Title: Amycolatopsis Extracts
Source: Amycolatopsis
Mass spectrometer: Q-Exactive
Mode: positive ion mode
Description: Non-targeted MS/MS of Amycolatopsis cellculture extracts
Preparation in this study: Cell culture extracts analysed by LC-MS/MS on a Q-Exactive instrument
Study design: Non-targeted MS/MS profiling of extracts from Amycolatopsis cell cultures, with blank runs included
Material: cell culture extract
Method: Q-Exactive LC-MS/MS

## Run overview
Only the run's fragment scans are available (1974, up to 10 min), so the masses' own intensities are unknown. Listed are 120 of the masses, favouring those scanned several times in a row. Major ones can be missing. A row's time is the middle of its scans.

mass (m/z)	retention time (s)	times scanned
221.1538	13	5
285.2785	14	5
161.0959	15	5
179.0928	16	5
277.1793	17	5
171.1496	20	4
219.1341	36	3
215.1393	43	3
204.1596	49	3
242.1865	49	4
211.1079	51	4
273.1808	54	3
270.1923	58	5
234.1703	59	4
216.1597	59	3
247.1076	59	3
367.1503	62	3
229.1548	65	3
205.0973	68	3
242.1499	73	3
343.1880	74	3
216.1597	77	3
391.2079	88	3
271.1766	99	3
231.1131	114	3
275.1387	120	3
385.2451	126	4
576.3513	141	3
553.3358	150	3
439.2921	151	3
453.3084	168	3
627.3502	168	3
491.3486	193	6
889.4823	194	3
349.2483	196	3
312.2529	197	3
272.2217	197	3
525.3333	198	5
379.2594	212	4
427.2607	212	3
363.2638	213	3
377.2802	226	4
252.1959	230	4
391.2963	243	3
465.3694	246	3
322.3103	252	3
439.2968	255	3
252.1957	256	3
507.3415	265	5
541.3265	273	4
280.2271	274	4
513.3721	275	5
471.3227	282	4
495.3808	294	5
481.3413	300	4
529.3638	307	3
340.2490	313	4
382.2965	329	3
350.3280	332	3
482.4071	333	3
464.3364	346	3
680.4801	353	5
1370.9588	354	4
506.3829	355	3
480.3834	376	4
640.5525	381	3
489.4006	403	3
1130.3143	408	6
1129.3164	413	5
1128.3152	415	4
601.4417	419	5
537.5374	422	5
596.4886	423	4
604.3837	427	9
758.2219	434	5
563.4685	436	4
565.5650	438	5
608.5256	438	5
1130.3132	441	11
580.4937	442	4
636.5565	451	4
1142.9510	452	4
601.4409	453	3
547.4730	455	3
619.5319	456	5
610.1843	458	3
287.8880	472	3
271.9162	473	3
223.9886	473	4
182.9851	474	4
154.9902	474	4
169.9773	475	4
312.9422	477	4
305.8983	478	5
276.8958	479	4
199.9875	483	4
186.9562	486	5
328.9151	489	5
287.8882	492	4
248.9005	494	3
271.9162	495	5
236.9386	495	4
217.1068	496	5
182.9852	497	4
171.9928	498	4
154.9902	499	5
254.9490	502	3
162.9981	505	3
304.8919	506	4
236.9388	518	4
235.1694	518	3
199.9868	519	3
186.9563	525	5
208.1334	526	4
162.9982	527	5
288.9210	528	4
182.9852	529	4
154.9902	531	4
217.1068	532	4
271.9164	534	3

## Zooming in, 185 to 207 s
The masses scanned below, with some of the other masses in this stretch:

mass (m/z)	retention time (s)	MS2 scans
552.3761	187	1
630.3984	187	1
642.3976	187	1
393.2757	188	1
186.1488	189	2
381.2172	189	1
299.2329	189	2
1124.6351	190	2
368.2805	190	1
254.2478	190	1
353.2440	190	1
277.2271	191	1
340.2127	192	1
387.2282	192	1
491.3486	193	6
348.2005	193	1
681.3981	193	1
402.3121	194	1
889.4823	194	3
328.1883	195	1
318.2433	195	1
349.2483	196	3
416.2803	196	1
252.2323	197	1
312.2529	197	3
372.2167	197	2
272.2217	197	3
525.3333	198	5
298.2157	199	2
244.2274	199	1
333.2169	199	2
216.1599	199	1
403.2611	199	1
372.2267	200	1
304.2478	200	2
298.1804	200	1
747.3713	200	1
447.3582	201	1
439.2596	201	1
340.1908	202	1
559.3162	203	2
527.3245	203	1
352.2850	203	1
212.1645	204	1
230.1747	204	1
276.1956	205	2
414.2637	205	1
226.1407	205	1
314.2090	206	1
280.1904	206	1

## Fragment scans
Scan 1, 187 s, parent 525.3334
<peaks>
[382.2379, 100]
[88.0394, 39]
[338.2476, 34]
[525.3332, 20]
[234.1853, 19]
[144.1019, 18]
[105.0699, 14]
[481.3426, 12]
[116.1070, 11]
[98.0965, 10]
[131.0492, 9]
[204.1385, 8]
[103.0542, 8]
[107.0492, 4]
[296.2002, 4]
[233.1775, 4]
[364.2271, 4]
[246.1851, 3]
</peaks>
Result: Tentative composition C31H45N2O5+.
Fragment ions:
  88.0394 = C3H6NO2+
  98.0965 = C6H12N+
  103.0542 = C8H7+
  105.0699 = C8H9+
  107.0492 = C7H7O+
  116.1070 = C6H14NO+
  131.0492 = C9H7O+
  144.1019 = C7H14NO2+
  204.1385 = C13H18NO+
  234.1853 = C15H24NO+
  296.2002 = C20H26NO+
  338.2476 = C23H32NO+ (loss of C8H13NO4)
  382.2379 = C24H32NO3+ (loss of C7H13NO2)
  481.3426 = C30H45N2O3+ (loss of CO2)
  525.3332 = C31H45N2O5+ (precursor)

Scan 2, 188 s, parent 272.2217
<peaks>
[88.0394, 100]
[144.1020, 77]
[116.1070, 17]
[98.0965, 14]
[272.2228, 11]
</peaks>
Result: Ion C15H30NO3+, likely [M+H]+ of C15H29NO3; structure open. Likely class: Carboxylic acids and derivatives.
Fragment ions:
  88.0394 = C3H6NO2+ (loss of C12H24O)
  98.0965 = C6H12N+ (loss of C9H18O3)
  116.1070 = C6H14NO+ (loss of C9H16O2)
  144.1020 = C7H14NO2+ (loss of C8H16O)
  272.2228 = C15H30NO3+ (precursor)

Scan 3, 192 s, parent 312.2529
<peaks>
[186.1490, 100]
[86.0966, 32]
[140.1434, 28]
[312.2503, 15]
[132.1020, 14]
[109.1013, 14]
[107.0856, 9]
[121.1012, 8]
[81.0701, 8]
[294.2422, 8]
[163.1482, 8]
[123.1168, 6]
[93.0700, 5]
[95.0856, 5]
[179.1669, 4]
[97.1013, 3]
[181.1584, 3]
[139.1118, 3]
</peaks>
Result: Ion C18H34NO3+, likely [M+H]+ of C18H33NO3; structure open. Likely class: Carboxylic acids and derivatives.
Fragment ions:
  81.0701 = C6H9+
  86.0966 = C5H12N+
  93.0700 = C7H9+
  95.0856 = C7H11+
  107.0856 = C8H11+
  109.1013 = C8H13+
  121.1012 = C9H13+ (loss of C9H21NO3)
  123.1168 = C9H15+ (loss of C9H19NO3)
  132.1020 = C6H14NO2+ (loss of C12H20O)
  140.1434 = C9H18N+ (loss of C9H16O3)
  163.1482 = C12H19+ (loss of C6H15NO3)
  186.1490 = C10H20NO2+ (loss of C8H14O)
  294.2422 = C18H32NO2+ (loss of H2O)
  312.2503 = C18H34NO3+ (precursor)

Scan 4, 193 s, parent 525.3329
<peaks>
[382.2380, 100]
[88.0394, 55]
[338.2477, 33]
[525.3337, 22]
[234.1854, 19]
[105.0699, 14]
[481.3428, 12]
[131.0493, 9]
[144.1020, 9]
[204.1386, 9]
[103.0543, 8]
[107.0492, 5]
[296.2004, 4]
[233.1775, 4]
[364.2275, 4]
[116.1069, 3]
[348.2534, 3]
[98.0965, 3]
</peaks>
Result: Tentative composition C31H45N2O5+.
Fragment ions:
  88.0394 = C3H6NO2+
  103.0543 = C8H7+
  105.0699 = C8H9+
  107.0492 = C7H7O+
  131.0493 = C9H7O+
  144.1020 = C7H14NO2+
  204.1386 = C13H18NO+
  234.1854 = C15H24NO+
  296.2004 = C20H26NO+
  338.2477 = C23H32NO+ (loss of C8H13NO4)
  382.2380 = C24H32NO3+ (loss of C7H13NO2)
  481.3428 = C30H45N2O3+ (loss of CO2)
  525.3337 = C31H45N2O5+ (precursor)

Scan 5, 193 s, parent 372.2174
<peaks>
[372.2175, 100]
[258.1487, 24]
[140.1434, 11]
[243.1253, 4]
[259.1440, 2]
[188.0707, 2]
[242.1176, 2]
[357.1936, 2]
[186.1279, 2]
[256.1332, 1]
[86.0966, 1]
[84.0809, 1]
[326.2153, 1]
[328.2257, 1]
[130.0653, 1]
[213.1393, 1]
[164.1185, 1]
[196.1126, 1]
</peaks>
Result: The ion is C22H30NO4+.
Fragment ions:
  84.0809 = C5H10N+
  86.0966 = C5H12N+
  140.1434 = C9H18N+
  186.1279 = C13H16N+ (loss of C9H14O4)
  188.0707 = C11H10NO2+ (loss of C11H20O2)
  242.1176 = C15H16NO2+ (loss of C7H14O2)
  243.1253 = C15H17NO2+•
  256.1332 = C16H18NO2+ (loss of C6H12O2)
  258.1487 = C16H20NO2+ (loss of C6H10O2)
  372.2175 = C22H30NO4+ (precursor)

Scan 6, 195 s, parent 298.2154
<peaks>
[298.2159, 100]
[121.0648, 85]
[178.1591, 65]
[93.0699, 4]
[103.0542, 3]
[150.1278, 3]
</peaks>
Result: Ion C20H28NO+, likely [M+H]+ of C20H27NO; structure open.
Candidates for C20H27NO [M+H]+, with the chance of each:
  4-[2-(6-phenylhexylamino)ethyl]phenol, Oc1ccc(CCNCCCCCCc2ccccc2)cc1: 48%
  something else: 52%
Fragment ions:
  93.0699 = C7H9+
  121.0648 = C8H9O+ (loss of C12H19N)
  178.1591 = C12H20N+ (loss of C8H8O)
  298.2159 = C20H28NO+ (precursor)

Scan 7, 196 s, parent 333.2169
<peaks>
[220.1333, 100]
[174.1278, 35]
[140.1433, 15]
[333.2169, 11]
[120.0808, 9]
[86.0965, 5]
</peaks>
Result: Ranked ion formulas (unconfirmed): C19H29N2O3+ 0.89. If right, neutral C19H28N2O3, [M+H]+. Under C19H29N2O3+: assigned product ions: 220.1333 C13H18NO2+, 174.1278 C12H16N+, 140.1433 C9H18N+, 120.0808 C8H10N+, 86.0965 C5H12N+. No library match.

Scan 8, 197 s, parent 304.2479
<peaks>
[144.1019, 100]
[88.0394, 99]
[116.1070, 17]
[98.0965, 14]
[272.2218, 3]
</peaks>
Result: Tentative composition C16H34NO4+.
Fragment ions:
  88.0394 = C3H6NO2+
  98.0965 = C6H12N+
  116.1070 = C6H14NO+ (loss of C10H20O3)
  144.1019 = C7H14NO2+ (loss of C9H20O2)

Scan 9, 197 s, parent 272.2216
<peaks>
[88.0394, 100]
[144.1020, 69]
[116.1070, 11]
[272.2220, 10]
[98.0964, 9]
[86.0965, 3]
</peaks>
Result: Ion C15H30NO3+, likely [M+H]+ of C15H29NO3; structure open. Likely class: Carboxylic acids and derivatives.
Fragment ions:
  88.0394 = C3H6NO2+ (loss of C12H24O)
  98.0964 = C6H12N+ (loss of C9H18O3)
  116.1070 = C6H14NO+ (loss of C9H16O2)
  144.1020 = C7H14NO2+ (loss of C8H16O)
  272.2220 = C15H30NO3+ (precursor)

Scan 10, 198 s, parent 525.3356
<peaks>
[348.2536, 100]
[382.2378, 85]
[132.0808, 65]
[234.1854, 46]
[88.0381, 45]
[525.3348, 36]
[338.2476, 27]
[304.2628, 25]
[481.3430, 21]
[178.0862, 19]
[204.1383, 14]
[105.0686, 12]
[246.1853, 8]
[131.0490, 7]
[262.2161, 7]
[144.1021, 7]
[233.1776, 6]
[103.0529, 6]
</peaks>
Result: Tentative composition C31H45N2O5+.
Fragment ions:
  131.0490 = C9H7O+
  132.0808 = C9H10N+
  144.1021 = C7H14NO2+
  178.0862 = C10H12NO2+
  204.1383 = C13H18NO+
  234.1854 = C15H24NO+
  246.1853 = C16H24NO+
  262.2161 = C17H28NO+
  304.2628 = C20H34NO+
  338.2476 = C23H32NO+ (loss of C8H13NO4)
  348.2536 = C21H34NO3+ (loss of C10H11NO2)
  382.2378 = C24H32NO3+ (loss of C7H13NO2)
  481.3430 = C30H45N2O3+ (loss of CO2)
  525.3348 = C31H45N2O5+ (precursor)

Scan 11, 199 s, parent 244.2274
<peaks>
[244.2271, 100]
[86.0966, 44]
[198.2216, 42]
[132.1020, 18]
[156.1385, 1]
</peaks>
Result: Ion C14H30NO2+, likely [M+H]+ of C14H29NO2; structure open. Likely class: Carboxylic acids and derivatives.
Candidates for C14H29NO2 [M+H]+, with the chance of each:
  4-methyl-2-(octan-2-ylamino)pentanoic acid, CCCCCCC(C)NC(CC(C)C)C(=O)O: 16%
  2-(octylamino)hexanoic acid, CCCCCCCCNC(CCCC)C(=O)O: 6%
  CCCCCC(CC)NC(CC(C)C)C(=O)O: 4%
  something else: 74%
Fragment ions:
  86.0966 = C5H12N+ (loss of C9H18O2)
  132.1020 = C6H14NO2+ (loss of C8H16)
  198.2216 = C13H28N+ (loss of CH2O2)
  244.2271 = C14H30NO2+ (precursor)

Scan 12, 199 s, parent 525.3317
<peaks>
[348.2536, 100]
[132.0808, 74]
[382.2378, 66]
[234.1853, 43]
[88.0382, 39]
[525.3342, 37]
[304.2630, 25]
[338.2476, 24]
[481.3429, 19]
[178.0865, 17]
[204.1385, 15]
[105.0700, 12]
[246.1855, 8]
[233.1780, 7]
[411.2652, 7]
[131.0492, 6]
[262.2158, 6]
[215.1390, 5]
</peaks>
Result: Tentative composition C31H45N2O5+.
Fragment ions:
  105.0700 = C8H9+
  131.0492 = C9H7O+
  132.0808 = C9H10N+
  178.0865 = C10H12NO2+
  204.1385 = C13H18NO+
  215.1390 = C10H19N2O3+
  234.1853 = C15H24NO+
  246.1855 = C16H24NO+
  262.2158 = C17H28NO+
  304.2630 = C20H34NO+
  338.2476 = C23H32NO+ (loss of C8H13NO4)
  348.2536 = C21H34NO3+ (loss of C10H11NO2)
  382.2378 = C24H32NO3+ (loss of C7H13NO2)
  411.2652 = C25H35N2O3+ (loss of C6H10O2)
  481.3429 = C30H45N2O3+ (loss of CO2)
  525.3342 = C31H45N2O5+ (precursor)

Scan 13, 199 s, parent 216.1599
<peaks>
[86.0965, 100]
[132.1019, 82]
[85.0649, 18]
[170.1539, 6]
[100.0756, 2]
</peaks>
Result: Ion C11H22NO3+, likely [M+H]+ of C11H21NO3; structure open. Likely class: Carboxylic acids and derivatives.
Candidates for C11H21NO3 [M+H]+, with the chance of each:
  4-methyl-2-(3-methylbutanoylamino)pentanoic acid, CC(C)CC(=O)NC(CC(C)C)C(=O)O (in silico): 5%
  4-methyl-2-(2-methylbutanoylamino)pentanoic acid, CCC(C)C(=O)NC(CC(C)C)C(=O)O: 5%
  something else: 90%
Fragment ions:
  85.0649 = C5H9O+ (loss of C6H13NO2)
  86.0965 = C5H12N+ (loss of C6H10O3)
  132.1019 = C6H14NO2+ (loss of C5H8O)
  170.1539 = C10H20NO+ (loss of CH2O2)

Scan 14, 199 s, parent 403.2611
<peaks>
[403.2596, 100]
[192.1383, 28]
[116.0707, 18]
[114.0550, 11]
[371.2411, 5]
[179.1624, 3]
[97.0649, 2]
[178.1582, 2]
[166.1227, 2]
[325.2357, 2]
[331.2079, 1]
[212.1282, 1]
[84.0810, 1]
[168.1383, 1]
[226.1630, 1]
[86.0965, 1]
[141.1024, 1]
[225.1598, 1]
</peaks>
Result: By mass alone: 116.0707 C5H10NO2+, 114.0550 C5H8NO2+. Formula: undetermined. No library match.

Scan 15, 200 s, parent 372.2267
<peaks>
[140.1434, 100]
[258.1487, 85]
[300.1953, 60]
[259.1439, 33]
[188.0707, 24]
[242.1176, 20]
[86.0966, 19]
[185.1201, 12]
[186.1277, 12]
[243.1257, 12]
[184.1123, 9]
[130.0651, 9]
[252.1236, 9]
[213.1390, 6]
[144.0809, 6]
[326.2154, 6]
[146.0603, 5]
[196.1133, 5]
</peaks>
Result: Ranked ion formulas (unconfirmed): C21H30N3O3+ 0.55. If right, neutral C21H29N3O3, [M+H]+. Under C21H30N3O3+: assigned ions: 300.1953 C19H26NO2+, 259.1439 C15H19N2O2+, 258.1487 C16H20NO2+, 242.1176 C15H16NO2+, 213.1390 C14H17N2+, 196.1133 C14H14N+, 188.0707 C11H10NO2+, 186.1277 C13H16N+, 184.1123 C13H14N+, 146.0603 C9H8NO+, 144.0809 C10H10N+, 140.1434 C9H18N+, 130.0651 C9H8N+, 86.0966 C5H12N+. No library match. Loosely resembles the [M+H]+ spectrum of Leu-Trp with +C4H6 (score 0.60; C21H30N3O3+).

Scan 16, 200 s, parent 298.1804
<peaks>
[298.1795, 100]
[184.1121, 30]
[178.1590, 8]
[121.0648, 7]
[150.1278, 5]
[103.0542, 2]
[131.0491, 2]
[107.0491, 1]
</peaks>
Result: Ion C19H24NO2+, likely [M+H]+ of C19H23NO2; structure open.
Fragment ions:
  103.0542 = C8H7+ (loss of C11H17NO2)
  107.0491 = C7H7O+ (loss of C12H17NO)
  121.0648 = C8H9O+ (loss of C11H15NO)
  131.0491 = C9H7O+ (loss of C10H17NO)
  150.1278 = C10H16N+ (loss of C9H8O2)
  178.1590 = C12H20N+ (loss of C7H4O2)
  184.1121 = C13H14N+ (loss of C6H10O2)
  298.1795 = C19H24NO2+ (precursor)

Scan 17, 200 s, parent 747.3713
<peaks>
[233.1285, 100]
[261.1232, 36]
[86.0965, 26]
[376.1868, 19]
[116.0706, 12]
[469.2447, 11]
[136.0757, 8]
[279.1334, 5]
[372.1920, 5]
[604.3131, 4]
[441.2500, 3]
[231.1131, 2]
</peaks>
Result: Ion C39H51N6O9+, likely [M+H]+ of C39H50N6O9; structure open.
Candidates for C39H50N6O9 [M+H]+, with the chance of each:
  CC(C)CC(NC(=O)C(Cc1ccccc1)NC(=O)C1CCC(=O)N1)C(=O)N1CCCC1C(=O)NC(Cc1ccc(O)cc1)C(=O)N1CCCC1C(=O)O (in silico): 18%
  something else: 82%
Fragment ions:
  86.0965 = C5H12N+
  116.0706 = C5H10NO2+
  136.0757 = C8H10NO+
  233.1285 = C13H17N2O2+
  261.1232 = C14H17N2O3+
  279.1334 = C14H19N2O4+
  372.1920 = C20H26N3O4+
  376.1868 = C19H26N3O5+

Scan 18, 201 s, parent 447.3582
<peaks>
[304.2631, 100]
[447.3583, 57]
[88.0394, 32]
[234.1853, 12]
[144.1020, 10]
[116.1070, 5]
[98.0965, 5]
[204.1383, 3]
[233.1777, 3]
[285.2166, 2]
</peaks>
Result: Tentative composition C27H47N2O3+.
Fragment ions:
  88.0394 = C3H6NO2+
  98.0965 = C6H12N+
  116.1070 = C6H14NO+
  144.1020 = C7H14NO2+
  234.1853 = C15H24NO+
  304.2631 = C20H34NO+ (loss of C7H13NO2)
  447.3583 = C27H47N2O3+ (precursor)

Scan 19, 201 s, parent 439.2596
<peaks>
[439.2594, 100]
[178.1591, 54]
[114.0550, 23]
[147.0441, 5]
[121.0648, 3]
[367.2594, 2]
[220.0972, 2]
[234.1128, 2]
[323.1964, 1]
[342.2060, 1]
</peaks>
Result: Tentative composition C26H35N2O4+.
Fragment ions:
  114.0550 = C5H8NO2+
  121.0648 = C8H9O+
  147.0441 = C9H7O2+
  178.1591 = C12H20N+
  439.2594 = C26H35N2O4+ (precursor)

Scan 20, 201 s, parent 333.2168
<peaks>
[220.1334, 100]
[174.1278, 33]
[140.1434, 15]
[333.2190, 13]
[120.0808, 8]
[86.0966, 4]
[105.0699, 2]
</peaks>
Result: Ranked ion formulas (unconfirmed): C19H29N2O3+ 0.88. If right, neutral C19H28N2O3, [M+H]+. Under C19H29N2O3+: assigned product ions: 220.1334 C13H18NO2+, 174.1278 C12H16N+, 140.1434 C9H18N+, 120.0808 C8H10N+, 86.0966 C5H12N+. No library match.

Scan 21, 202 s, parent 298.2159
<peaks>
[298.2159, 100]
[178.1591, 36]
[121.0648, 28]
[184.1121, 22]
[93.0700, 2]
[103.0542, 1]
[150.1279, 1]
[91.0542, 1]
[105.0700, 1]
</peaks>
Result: Ion C20H28NO+, likely [M+H]+ of C20H27NO; structure open.
Candidates for C20H27NO [M+H]+, with the chance of each:
  4-[2-(6-phenylhexylamino)ethyl]phenol, Oc1ccc(CCNCCCCCCc2ccccc2)cc1: 48%
  something else: 52%
Fragment ions:
  93.0700 = C7H9+
  121.0648 = C8H9O+ (loss of C12H19N)
  178.1591 = C12H20N+ (loss of C8H8O)
  184.1121 = C13H14N+ (loss of C7H14O)
  298.2159 = C20H28NO+ (precursor)

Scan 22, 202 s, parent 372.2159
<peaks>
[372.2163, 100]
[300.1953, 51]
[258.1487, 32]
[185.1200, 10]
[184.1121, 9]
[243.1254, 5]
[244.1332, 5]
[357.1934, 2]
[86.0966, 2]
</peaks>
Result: Tentative composition C22H30NO4+. This scan alone may not settle the call.
Fragment ions:
  184.1121 = C13H14N+ (loss of C9H16O4)
  185.1200 = C13H15N+•
  243.1254 = C15H17NO2+•
  244.1332 = C15H18NO2+ (loss of C7H12O2)
  258.1487 = C16H20NO2+ (loss of C6H10O2)
  300.1953 = C19H26NO2+ (loss of C3H4O2)
  372.2163 = C22H30NO4+ (precursor)

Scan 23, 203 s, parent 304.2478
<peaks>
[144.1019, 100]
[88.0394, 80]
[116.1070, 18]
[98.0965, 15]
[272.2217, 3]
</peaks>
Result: Tentative composition C16H34NO4+. Likely class: Carboxylic acids and derivatives.
Fragment ions:
  88.0394 = C3H6NO2+
  98.0965 = C6H12N+
  116.1070 = C6H14NO+ (loss of C10H20O3)
  144.1019 = C7H14NO2+ (loss of C9H20O2)

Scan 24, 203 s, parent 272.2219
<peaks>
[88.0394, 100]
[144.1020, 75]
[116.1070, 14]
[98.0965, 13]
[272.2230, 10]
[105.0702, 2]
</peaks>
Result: Ion C15H30NO3+, likely [M+H]+ of C15H29NO3; structure open.
Fragment ions:
  88.0394 = C3H6NO2+ (loss of C12H24O)
  98.0965 = C6H12N+ (loss of C9H18O3)
  116.1070 = C6H14NO+ (loss of C9H16O2)
  144.1020 = C7H14NO2+ (loss of C8H16O)
  272.2230 = C15H30NO3+ (precursor)

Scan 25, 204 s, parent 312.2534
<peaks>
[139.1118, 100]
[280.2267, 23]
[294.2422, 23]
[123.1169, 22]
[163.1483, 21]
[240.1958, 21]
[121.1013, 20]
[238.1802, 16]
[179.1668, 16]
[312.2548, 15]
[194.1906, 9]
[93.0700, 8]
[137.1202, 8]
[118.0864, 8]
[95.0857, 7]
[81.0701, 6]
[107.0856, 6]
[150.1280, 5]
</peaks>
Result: Ion C18H34NO3+, likely [M+H]+ of C18H33NO3; structure open.
Fragment ions:
  81.0701 = C6H9+
  93.0700 = C7H9+
  95.0857 = C7H11+
  107.0856 = C8H11+
  118.0864 = C5H12NO2+ (loss of C13H22O)
  121.1013 = C9H13+ (loss of C9H21NO3)
  123.1169 = C9H15+ (loss of C9H19NO3)
  139.1118 = C9H15O+ (loss of C9H19NO2)
  150.1280 = C10H16N+ (loss of C8H18O3)
  163.1483 = C12H19+ (loss of C6H15NO3)
  194.1906 = C13H24N+ (loss of C5H10O3)
  238.1802 = C14H24NO2+ (loss of C4H10O)
  240.1958 = C14H26NO2+ (loss of C4H8O)
  280.2267 = C17H30NO2+ (loss of CH4O)
  294.2422 = C18H32NO2+ (loss of H2O)
  312.2548 = C18H34NO3+ (precursor)

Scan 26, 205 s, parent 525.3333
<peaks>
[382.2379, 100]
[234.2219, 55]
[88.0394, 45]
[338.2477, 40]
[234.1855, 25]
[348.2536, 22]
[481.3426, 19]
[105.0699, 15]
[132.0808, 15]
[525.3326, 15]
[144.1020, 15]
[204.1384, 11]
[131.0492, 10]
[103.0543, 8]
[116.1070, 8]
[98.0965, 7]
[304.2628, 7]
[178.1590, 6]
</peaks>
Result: Tentative composition C31H45N2O5+.
Fragment ions:
  88.0394 = C3H6NO2+
  98.0965 = C6H12N+
  103.0543 = C8H7+
  105.0699 = C8H9+
  116.1070 = C6H14NO+
  131.0492 = C9H7O+
  132.0808 = C9H10N+
  144.1020 = C7H14NO2+
  178.1590 = C12H20N+
  204.1384 = C13H18NO+
  234.1855 = C15H24NO+
  234.2219 = C16H28N+
  304.2628 = C20H34NO+
  338.2477 = C23H32NO+ (loss of C8H13NO4)
  348.2536 = C21H34NO3+ (loss of C10H11NO2)
  382.2379 = C24H32NO3+ (loss of C7H13NO2)
  481.3426 = C30H45N2O3+ (loss of CO2)
  525.3326 = C31H45N2O5+ (precursor)

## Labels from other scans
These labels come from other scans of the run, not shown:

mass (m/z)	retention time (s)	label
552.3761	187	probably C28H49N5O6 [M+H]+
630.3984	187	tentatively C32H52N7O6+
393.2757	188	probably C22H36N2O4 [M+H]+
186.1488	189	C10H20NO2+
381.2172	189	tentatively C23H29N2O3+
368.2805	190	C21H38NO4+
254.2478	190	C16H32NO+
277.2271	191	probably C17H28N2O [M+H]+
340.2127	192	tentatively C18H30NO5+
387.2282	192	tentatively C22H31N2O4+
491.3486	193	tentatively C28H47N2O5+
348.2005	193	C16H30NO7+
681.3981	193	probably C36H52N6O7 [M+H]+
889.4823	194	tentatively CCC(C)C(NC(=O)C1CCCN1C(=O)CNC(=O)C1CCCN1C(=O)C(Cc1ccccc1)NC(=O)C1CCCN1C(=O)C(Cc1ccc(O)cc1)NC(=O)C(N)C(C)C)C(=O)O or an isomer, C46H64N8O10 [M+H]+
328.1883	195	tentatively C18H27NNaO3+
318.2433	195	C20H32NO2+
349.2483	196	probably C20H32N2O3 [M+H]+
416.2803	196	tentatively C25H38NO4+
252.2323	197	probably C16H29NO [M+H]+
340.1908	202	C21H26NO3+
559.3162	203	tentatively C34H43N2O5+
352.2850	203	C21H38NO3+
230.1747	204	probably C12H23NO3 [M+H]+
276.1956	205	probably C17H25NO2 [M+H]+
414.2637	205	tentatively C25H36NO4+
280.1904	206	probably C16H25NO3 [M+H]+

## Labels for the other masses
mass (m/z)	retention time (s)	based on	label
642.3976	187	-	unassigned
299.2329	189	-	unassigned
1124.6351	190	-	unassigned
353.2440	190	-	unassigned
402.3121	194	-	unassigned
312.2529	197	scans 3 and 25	probably C18H33NO3 [M+H]+
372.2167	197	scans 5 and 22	C22H30NO4+
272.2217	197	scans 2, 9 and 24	probably C15H29NO3 [M+H]+
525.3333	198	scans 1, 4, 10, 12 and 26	tentatively C31H45N2O5+
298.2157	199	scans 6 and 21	probably C20H27NO [M+H]+
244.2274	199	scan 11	probably C14H29NO2 [M+H]+
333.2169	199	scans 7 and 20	unassigned
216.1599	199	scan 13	probably C11H21NO3 [M+H]+
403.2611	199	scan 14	unassigned
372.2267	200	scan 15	unassigned
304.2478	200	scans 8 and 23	tentatively C16H34NO4+
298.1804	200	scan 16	probably C19H23NO2 [M+H]+
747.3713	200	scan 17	probably C39H50N6O9 [M+H]+
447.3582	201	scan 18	tentatively C27H47N2O3+
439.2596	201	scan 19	tentatively C26H35N2O4+
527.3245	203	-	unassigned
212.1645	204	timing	probably [M+H-H2O]+ of the molecule that gives 230.1747 (C12H23NO3)
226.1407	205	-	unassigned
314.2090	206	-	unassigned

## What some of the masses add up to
- At 204 s, 2 masses probably come from one molecule, C12H23NO3: 230.1747 [M+H]+ and 212.1645 [M+H-H2O]+.